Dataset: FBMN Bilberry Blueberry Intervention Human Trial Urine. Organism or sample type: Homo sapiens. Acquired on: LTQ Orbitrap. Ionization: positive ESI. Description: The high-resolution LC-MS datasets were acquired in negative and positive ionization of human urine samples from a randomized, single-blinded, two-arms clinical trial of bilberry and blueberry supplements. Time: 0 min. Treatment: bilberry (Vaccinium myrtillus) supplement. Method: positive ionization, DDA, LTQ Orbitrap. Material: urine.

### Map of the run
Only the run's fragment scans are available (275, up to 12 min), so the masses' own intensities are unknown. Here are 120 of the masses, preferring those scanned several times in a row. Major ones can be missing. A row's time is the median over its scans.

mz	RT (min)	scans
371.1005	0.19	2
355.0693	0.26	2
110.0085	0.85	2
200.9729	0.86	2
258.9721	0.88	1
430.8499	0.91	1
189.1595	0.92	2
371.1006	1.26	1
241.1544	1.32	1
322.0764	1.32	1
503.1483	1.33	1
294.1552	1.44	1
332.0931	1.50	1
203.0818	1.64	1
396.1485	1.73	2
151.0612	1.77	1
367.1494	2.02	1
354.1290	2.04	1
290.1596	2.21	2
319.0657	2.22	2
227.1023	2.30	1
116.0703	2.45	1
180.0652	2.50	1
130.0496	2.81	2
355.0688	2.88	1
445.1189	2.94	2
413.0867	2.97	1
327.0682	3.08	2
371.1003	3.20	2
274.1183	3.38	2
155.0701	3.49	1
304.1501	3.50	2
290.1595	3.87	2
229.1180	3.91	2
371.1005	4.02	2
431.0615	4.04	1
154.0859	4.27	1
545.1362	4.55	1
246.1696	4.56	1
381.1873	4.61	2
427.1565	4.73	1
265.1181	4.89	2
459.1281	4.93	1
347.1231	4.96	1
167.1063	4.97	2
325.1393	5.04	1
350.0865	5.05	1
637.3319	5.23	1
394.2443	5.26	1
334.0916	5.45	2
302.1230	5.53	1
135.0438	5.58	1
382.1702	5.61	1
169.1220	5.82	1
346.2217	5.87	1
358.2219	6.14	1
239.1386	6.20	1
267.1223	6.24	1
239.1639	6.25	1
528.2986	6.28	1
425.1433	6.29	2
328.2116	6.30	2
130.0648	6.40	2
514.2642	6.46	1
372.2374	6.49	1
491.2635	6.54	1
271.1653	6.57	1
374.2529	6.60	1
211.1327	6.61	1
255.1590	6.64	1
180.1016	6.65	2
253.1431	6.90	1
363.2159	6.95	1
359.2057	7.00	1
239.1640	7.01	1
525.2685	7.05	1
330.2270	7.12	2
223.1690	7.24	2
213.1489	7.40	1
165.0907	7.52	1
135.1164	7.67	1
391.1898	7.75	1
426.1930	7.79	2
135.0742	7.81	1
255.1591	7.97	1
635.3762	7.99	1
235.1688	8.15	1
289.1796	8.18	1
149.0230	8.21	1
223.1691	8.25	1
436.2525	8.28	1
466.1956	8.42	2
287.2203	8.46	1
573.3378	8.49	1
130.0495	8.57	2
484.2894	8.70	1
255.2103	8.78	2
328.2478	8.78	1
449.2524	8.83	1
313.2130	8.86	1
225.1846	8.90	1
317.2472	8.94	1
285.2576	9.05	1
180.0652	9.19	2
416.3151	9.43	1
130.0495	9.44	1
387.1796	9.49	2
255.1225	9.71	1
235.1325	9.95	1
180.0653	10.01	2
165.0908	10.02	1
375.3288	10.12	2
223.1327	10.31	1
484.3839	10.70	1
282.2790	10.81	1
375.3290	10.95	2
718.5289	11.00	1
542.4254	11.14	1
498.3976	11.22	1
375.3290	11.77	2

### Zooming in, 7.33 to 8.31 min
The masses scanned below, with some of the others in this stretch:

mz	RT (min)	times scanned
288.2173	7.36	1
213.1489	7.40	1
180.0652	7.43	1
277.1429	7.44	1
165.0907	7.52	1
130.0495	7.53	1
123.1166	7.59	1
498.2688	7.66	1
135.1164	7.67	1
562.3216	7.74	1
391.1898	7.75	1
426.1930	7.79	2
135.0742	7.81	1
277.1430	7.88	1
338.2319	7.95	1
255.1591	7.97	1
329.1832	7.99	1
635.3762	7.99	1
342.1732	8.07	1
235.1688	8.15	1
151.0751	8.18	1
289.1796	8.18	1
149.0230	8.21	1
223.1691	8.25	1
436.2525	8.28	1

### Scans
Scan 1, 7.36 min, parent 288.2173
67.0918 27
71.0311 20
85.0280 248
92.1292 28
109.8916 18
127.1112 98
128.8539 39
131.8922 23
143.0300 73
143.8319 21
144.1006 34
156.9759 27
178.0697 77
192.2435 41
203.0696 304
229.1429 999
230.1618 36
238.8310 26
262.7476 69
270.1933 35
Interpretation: Ion formula C15H30NO4+; adduct and structure open. Confidence 0.99.
Peaks: 229.1429 C12H21O4+ loss of C3H9N; 127.1112 C8H15O+; 85.0280 C4H5O2+

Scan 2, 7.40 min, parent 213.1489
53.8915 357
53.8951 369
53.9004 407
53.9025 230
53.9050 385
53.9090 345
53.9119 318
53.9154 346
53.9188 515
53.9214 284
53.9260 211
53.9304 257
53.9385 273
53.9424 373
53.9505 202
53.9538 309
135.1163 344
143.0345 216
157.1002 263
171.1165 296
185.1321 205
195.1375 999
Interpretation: C12H21O3+; most likely C12H20O3 as [M+H]+. No structure assigned. Some main peaks are unassigned, so the spectrum may be mixed.

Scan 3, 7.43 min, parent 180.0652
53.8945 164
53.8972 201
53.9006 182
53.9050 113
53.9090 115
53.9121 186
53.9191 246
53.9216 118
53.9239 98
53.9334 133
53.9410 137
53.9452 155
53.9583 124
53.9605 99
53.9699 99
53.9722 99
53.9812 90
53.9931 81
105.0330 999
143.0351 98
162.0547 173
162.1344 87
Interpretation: Tentatively Hippuric acid, O=C(O)CNC(=O)c1ccccc1 or a related isomer (C9H9NO3, [M+H]+). Some main peaks are unassigned, so the spectrum may be mixed.

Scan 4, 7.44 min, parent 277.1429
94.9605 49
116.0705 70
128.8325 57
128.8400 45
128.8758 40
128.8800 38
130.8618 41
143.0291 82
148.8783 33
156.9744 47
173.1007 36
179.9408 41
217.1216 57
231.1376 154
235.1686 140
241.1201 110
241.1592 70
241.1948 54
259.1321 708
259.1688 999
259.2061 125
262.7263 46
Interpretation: Best ion formula, uncertain: C16H21O4+. Some main peaks are unassigned, so the spectrum may be mixed.

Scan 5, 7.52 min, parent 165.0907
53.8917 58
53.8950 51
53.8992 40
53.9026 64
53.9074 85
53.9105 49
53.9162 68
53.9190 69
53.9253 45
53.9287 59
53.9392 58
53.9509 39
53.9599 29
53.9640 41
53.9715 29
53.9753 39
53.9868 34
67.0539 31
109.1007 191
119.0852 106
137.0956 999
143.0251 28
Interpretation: C10H13O2+; most likely C10H12O2 as [M+H]+. No structure assigned. Confidence 0.82.
Peaks: 137.0956 C9H13O+ loss of CO; 119.0852 C9H11+ loss of CH2O2; 109.1007 C8H13+ loss of C2O2

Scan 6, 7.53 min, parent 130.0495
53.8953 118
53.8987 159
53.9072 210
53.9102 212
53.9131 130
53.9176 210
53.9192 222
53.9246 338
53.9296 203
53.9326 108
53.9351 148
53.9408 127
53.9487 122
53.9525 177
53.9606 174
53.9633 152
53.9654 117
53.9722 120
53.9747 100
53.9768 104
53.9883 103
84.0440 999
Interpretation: C5H8NO3+; most likely C5H7NO3 as [M+H]+. No structure assigned. Some main peaks are unassigned, so the spectrum may be mixed.

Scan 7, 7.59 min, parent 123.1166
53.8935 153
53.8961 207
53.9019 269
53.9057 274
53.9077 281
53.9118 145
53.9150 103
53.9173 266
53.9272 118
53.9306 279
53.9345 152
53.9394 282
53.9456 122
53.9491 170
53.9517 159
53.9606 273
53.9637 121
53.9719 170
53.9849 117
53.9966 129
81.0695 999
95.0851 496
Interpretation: Best ion formula, uncertain: C9H15+. Some main peaks are unassigned, so the spectrum may be mixed.

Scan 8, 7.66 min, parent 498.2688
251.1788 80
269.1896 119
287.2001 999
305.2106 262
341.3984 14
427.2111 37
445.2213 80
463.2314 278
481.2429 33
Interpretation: C25H40NO9+; most likely C25H36O9 as [M+NH4]+. No structure assigned. Confidence 0.98. Class: Steroids and steroid derivatives.
Peaks: 463.2314 C25H35O8+ loss of H2O + NH3; 445.2213 C25H33O7+ loss of 2 H2O + NH3; 305.2106 C19H29O3+; 287.2001 C19H27O2+; 269.1896 C19H25O+; 251.1788 C19H23+
Ranked candidates for C25H36O9 [M+NH4]+: 11-Oxo-androsterone glucuronide, CC12CC(=O)C3C(CCC4CC(OC5OC(C(=O)O)C(O)C(O)C5O)CCC43C)C1CCC2=O, p=31%; other, p=69%

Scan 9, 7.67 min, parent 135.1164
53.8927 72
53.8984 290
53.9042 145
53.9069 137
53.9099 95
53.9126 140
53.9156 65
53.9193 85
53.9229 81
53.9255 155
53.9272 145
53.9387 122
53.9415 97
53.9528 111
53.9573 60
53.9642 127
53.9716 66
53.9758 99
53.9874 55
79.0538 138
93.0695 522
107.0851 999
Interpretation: Ion formula C10H15+; adduct and structure open. Confidence 1.00.
Peaks: 107.0851 C8H11+ loss of C2H4; 93.0695 C7H9+ loss of C3H6; 79.0538 C6H7+ loss of C4H8

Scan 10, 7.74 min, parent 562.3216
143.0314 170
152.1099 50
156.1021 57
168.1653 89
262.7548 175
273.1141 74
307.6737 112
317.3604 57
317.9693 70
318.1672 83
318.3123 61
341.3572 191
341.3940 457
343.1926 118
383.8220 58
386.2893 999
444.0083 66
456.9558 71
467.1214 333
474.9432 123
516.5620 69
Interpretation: Neutral losses: C6H8O6 to 386.2893.

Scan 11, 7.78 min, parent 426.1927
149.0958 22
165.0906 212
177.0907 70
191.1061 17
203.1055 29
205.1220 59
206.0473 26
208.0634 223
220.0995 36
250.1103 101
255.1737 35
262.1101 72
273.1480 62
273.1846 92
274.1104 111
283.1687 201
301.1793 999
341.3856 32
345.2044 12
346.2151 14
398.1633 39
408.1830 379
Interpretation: Best ion formula, uncertain: C21H32NO6S+. Confidence 0.55.
Peaks: 408.1830 C21H30NO5S+ loss of H2O; 301.1793 C19H25O3+; 283.1687 C19H23O2+; 274.1104 C12H20NO4S+; 273.1846 C18H25O2+; 273.1480 C17H21O3+; 262.1101 C11H20NO4S+; 250.1103 C10H20NO4S+; 208.0634 C7H14NO4S+; 205.1220 C13H17O2+; 177.0907 C11H13O2+; 165.0906 C10H13O2+

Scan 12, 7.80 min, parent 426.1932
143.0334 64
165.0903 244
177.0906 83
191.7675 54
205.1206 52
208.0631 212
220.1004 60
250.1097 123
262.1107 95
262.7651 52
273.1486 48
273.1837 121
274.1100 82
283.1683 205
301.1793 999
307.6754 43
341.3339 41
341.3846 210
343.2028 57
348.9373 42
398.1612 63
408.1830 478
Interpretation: Best ion formula, uncertain: C21H32NO6S+. Confidence 0.55.
Peaks: 408.1830 C21H30NO5S+ loss of H2O; 398.1612 C19H28NO6S+ loss of C2H4; 301.1793 C19H25O3+; 283.1683 C19H23O2+; 274.1100 C12H20NO4S+; 273.1837 C18H25O2+; 273.1486 C17H21O3+; 262.1107 C11H20NO4S+; 250.1097 C10H20NO4S+; 220.1004 C9H18NO3S+; 208.0631 C7H14NO4S+; 177.0906 C11H13O2+; 165.0903 C10H13O2+

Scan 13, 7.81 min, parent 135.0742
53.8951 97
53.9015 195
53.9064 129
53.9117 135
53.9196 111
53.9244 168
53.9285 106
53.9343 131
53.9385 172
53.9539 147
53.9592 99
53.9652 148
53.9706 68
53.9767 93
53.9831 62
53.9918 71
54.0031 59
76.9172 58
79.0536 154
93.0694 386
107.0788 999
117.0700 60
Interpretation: Neutral losses: CO to 107.0788.

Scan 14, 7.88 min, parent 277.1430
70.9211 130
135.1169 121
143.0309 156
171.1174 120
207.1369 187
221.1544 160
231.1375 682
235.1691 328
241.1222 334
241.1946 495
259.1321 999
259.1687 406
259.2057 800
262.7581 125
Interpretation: Ion formula C16H21O4+; adduct and structure open.

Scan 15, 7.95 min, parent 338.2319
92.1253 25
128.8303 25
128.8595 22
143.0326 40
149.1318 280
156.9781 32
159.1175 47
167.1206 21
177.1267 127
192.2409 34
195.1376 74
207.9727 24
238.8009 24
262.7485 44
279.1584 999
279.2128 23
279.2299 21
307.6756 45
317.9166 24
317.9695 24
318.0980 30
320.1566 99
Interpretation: Best ion formula, uncertain: C19H32NO4+. A better scan would help confirm this. Confidence 0.80.
Peaks: 279.1584 C16H23O4+ loss of C3H9N; 195.1376 C12H19O2+; 177.1267 C12H17O+; 149.1318 C11H17+

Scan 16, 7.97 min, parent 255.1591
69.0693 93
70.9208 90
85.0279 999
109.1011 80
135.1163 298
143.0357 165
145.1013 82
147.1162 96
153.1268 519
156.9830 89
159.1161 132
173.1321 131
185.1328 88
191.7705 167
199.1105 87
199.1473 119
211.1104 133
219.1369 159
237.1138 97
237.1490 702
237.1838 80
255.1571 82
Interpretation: C14H23O4+; most likely C14H22O4 as [M+H]+. No structure assigned. Confidence 0.73.
Peaks: 255.1571 C14H23O4+ precursor; 219.1369 C14H19O2+ loss of 2 H2O; 173.1321 C13H17+; 159.1161 C12H15+; 153.1268 C10H17O+; 147.1162 C11H15+; 145.1013 C11H13+; 135.1163 C10H15+; 109.1011 C8H13+; 85.0279 C4H5O2+; 69.0693 C5H9+

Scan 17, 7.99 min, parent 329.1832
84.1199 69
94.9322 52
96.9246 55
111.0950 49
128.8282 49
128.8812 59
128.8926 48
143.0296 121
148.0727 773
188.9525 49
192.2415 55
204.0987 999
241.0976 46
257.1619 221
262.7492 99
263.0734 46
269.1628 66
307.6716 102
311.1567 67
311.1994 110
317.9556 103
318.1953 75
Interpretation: Best ion formula, uncertain: C17H26N2NaO3+. Confidence 0.76.
Peaks: 269.1628 C15H22N2NaO+ loss of C2H4O2; 257.1619 C14H22N2NaO+ loss of C3H4O2; 204.0987 C10H15NNaO2+; 148.0727 C7H11NNaO+

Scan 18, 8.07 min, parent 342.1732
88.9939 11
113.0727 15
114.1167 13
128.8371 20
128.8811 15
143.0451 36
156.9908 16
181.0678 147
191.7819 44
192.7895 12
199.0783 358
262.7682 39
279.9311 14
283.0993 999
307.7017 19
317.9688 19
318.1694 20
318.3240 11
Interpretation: Neutral losses: C3H9N to 283.0993. Formula candidates: C17H28NO4S+, score 0.39.

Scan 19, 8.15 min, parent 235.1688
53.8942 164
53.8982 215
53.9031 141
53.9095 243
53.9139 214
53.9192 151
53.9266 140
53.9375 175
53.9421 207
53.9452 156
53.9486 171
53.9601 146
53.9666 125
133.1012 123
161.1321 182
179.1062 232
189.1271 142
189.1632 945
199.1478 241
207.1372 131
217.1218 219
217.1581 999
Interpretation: C15H23O2+; most likely C15H22O2 as [M+H]+. No structure assigned. Confidence 0.81.
Peaks: 217.1581 C15H21O+ loss of H2O; 207.1372 C13H19O2+ loss of C2H4; 199.1478 C15H19+ loss of 2 H2O; 189.1632 C14H21+ loss of CH2O2; 189.1271 C13H17O+ loss of C2H6O; 179.1062 C11H15O2+ loss of C4H8; 161.1321 C12H17+ loss of C3H6O2; 133.1012 C10H13+
Ranked candidates for C15H22O2 [M+H]+: Valerenic acid, CC(=CC1CCC(C)C2CCC(C)=C12)C(=O)O, p=25%; other, p=75%

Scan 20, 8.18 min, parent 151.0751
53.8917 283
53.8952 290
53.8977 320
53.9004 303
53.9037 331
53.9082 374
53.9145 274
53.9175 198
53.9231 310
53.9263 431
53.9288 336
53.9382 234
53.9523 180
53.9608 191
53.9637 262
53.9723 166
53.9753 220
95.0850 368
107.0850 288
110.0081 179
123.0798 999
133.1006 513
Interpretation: Ion formula C9H11O2+; adduct and structure open. Some main peaks are unassigned, so the spectrum may be mixed.

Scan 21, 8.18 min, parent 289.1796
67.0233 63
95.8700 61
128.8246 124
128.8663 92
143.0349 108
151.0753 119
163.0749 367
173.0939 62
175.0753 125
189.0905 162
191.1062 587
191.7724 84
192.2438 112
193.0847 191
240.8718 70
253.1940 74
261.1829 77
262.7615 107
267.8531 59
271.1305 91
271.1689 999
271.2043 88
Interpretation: Ion formula C18H25O3+; adduct and structure open. Confidence 0.99.
Peaks: 271.1689 C18H23O2+ loss of H2O; 193.0847 C11H13O3+ loss of C7H12; 191.1062 C12H15O2+ loss of C6H10O; 189.0905 C12H13O2+; 175.0753 C11H11O2+; 163.0749 C10H11O2+; 151.0753 C9H11O2+

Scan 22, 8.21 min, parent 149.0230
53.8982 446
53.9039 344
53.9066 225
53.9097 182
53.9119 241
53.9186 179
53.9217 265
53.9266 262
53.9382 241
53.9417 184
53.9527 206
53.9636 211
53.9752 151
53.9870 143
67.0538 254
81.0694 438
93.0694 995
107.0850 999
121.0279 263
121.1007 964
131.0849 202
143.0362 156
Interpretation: Best ion formula, uncertain: C8H5O3+. Some main peaks are unassigned, so the spectrum may be mixed.

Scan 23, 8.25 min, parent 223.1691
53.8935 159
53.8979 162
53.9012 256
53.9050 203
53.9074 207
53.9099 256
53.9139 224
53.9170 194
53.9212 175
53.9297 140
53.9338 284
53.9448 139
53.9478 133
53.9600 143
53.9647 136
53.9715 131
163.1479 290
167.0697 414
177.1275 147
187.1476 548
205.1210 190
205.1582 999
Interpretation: C14H23O2+; most likely C14H22O2 as [M+H]+. No structure assigned. Some main peaks are unassigned, so the spectrum may be mixed.

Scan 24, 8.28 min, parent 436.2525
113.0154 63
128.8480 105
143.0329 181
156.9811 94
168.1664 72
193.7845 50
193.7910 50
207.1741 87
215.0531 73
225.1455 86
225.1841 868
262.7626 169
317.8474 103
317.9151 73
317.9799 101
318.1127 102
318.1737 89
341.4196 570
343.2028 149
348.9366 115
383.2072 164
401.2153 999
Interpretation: Best ion formula, uncertain: C20H38NO9+. A better scan would help confirm this. Confidence 0.74.
Peaks: 401.2153 C20H33O8+ loss of H2O + NH3; 225.1841 C14H25O2+; 207.1741 C14H23O+

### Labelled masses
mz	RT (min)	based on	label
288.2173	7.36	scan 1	C15H30NO4+
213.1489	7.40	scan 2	probably C12H20O3 [M+H]+ (the spectrum may be mixed)
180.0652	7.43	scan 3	tentatively Hippuric acid or an isomer, C9H9NO3 [M+H]+ (the spectrum may be mixed)
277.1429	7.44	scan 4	tentatively C16H21O4+ (the spectrum may be mixed)
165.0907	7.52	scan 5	probably C10H12O2 [M+H]+
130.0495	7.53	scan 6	probably C5H7NO3 [M+H]+ (the spectrum may be mixed)
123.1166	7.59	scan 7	tentatively C9H15+ (the spectrum may be mixed)
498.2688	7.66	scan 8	probably C25H36O9 [M+NH4]+
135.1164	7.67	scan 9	C10H15+
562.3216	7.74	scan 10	not assigned
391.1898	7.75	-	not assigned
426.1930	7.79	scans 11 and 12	tentatively C21H32NO6S+
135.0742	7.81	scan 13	not assigned
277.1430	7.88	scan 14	probably C16H21O4+
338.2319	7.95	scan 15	tentatively C19H32NO4+
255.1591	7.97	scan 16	probably C14H22O4 [M+H]+
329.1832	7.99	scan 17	tentatively C17H26N2NaO3+
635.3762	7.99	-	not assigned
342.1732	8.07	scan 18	not assigned
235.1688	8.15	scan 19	probably C15H22O2 [M+H]+
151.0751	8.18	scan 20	probably C9H11O2+ (the spectrum may be mixed)
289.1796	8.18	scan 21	C18H25O3+
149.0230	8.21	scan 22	tentatively C8H5O3+ (the spectrum may be mixed)
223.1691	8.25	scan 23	probably C14H22O2 [M+H]+ (the spectrum may be mixed)
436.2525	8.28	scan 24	tentatively C20H38NO9+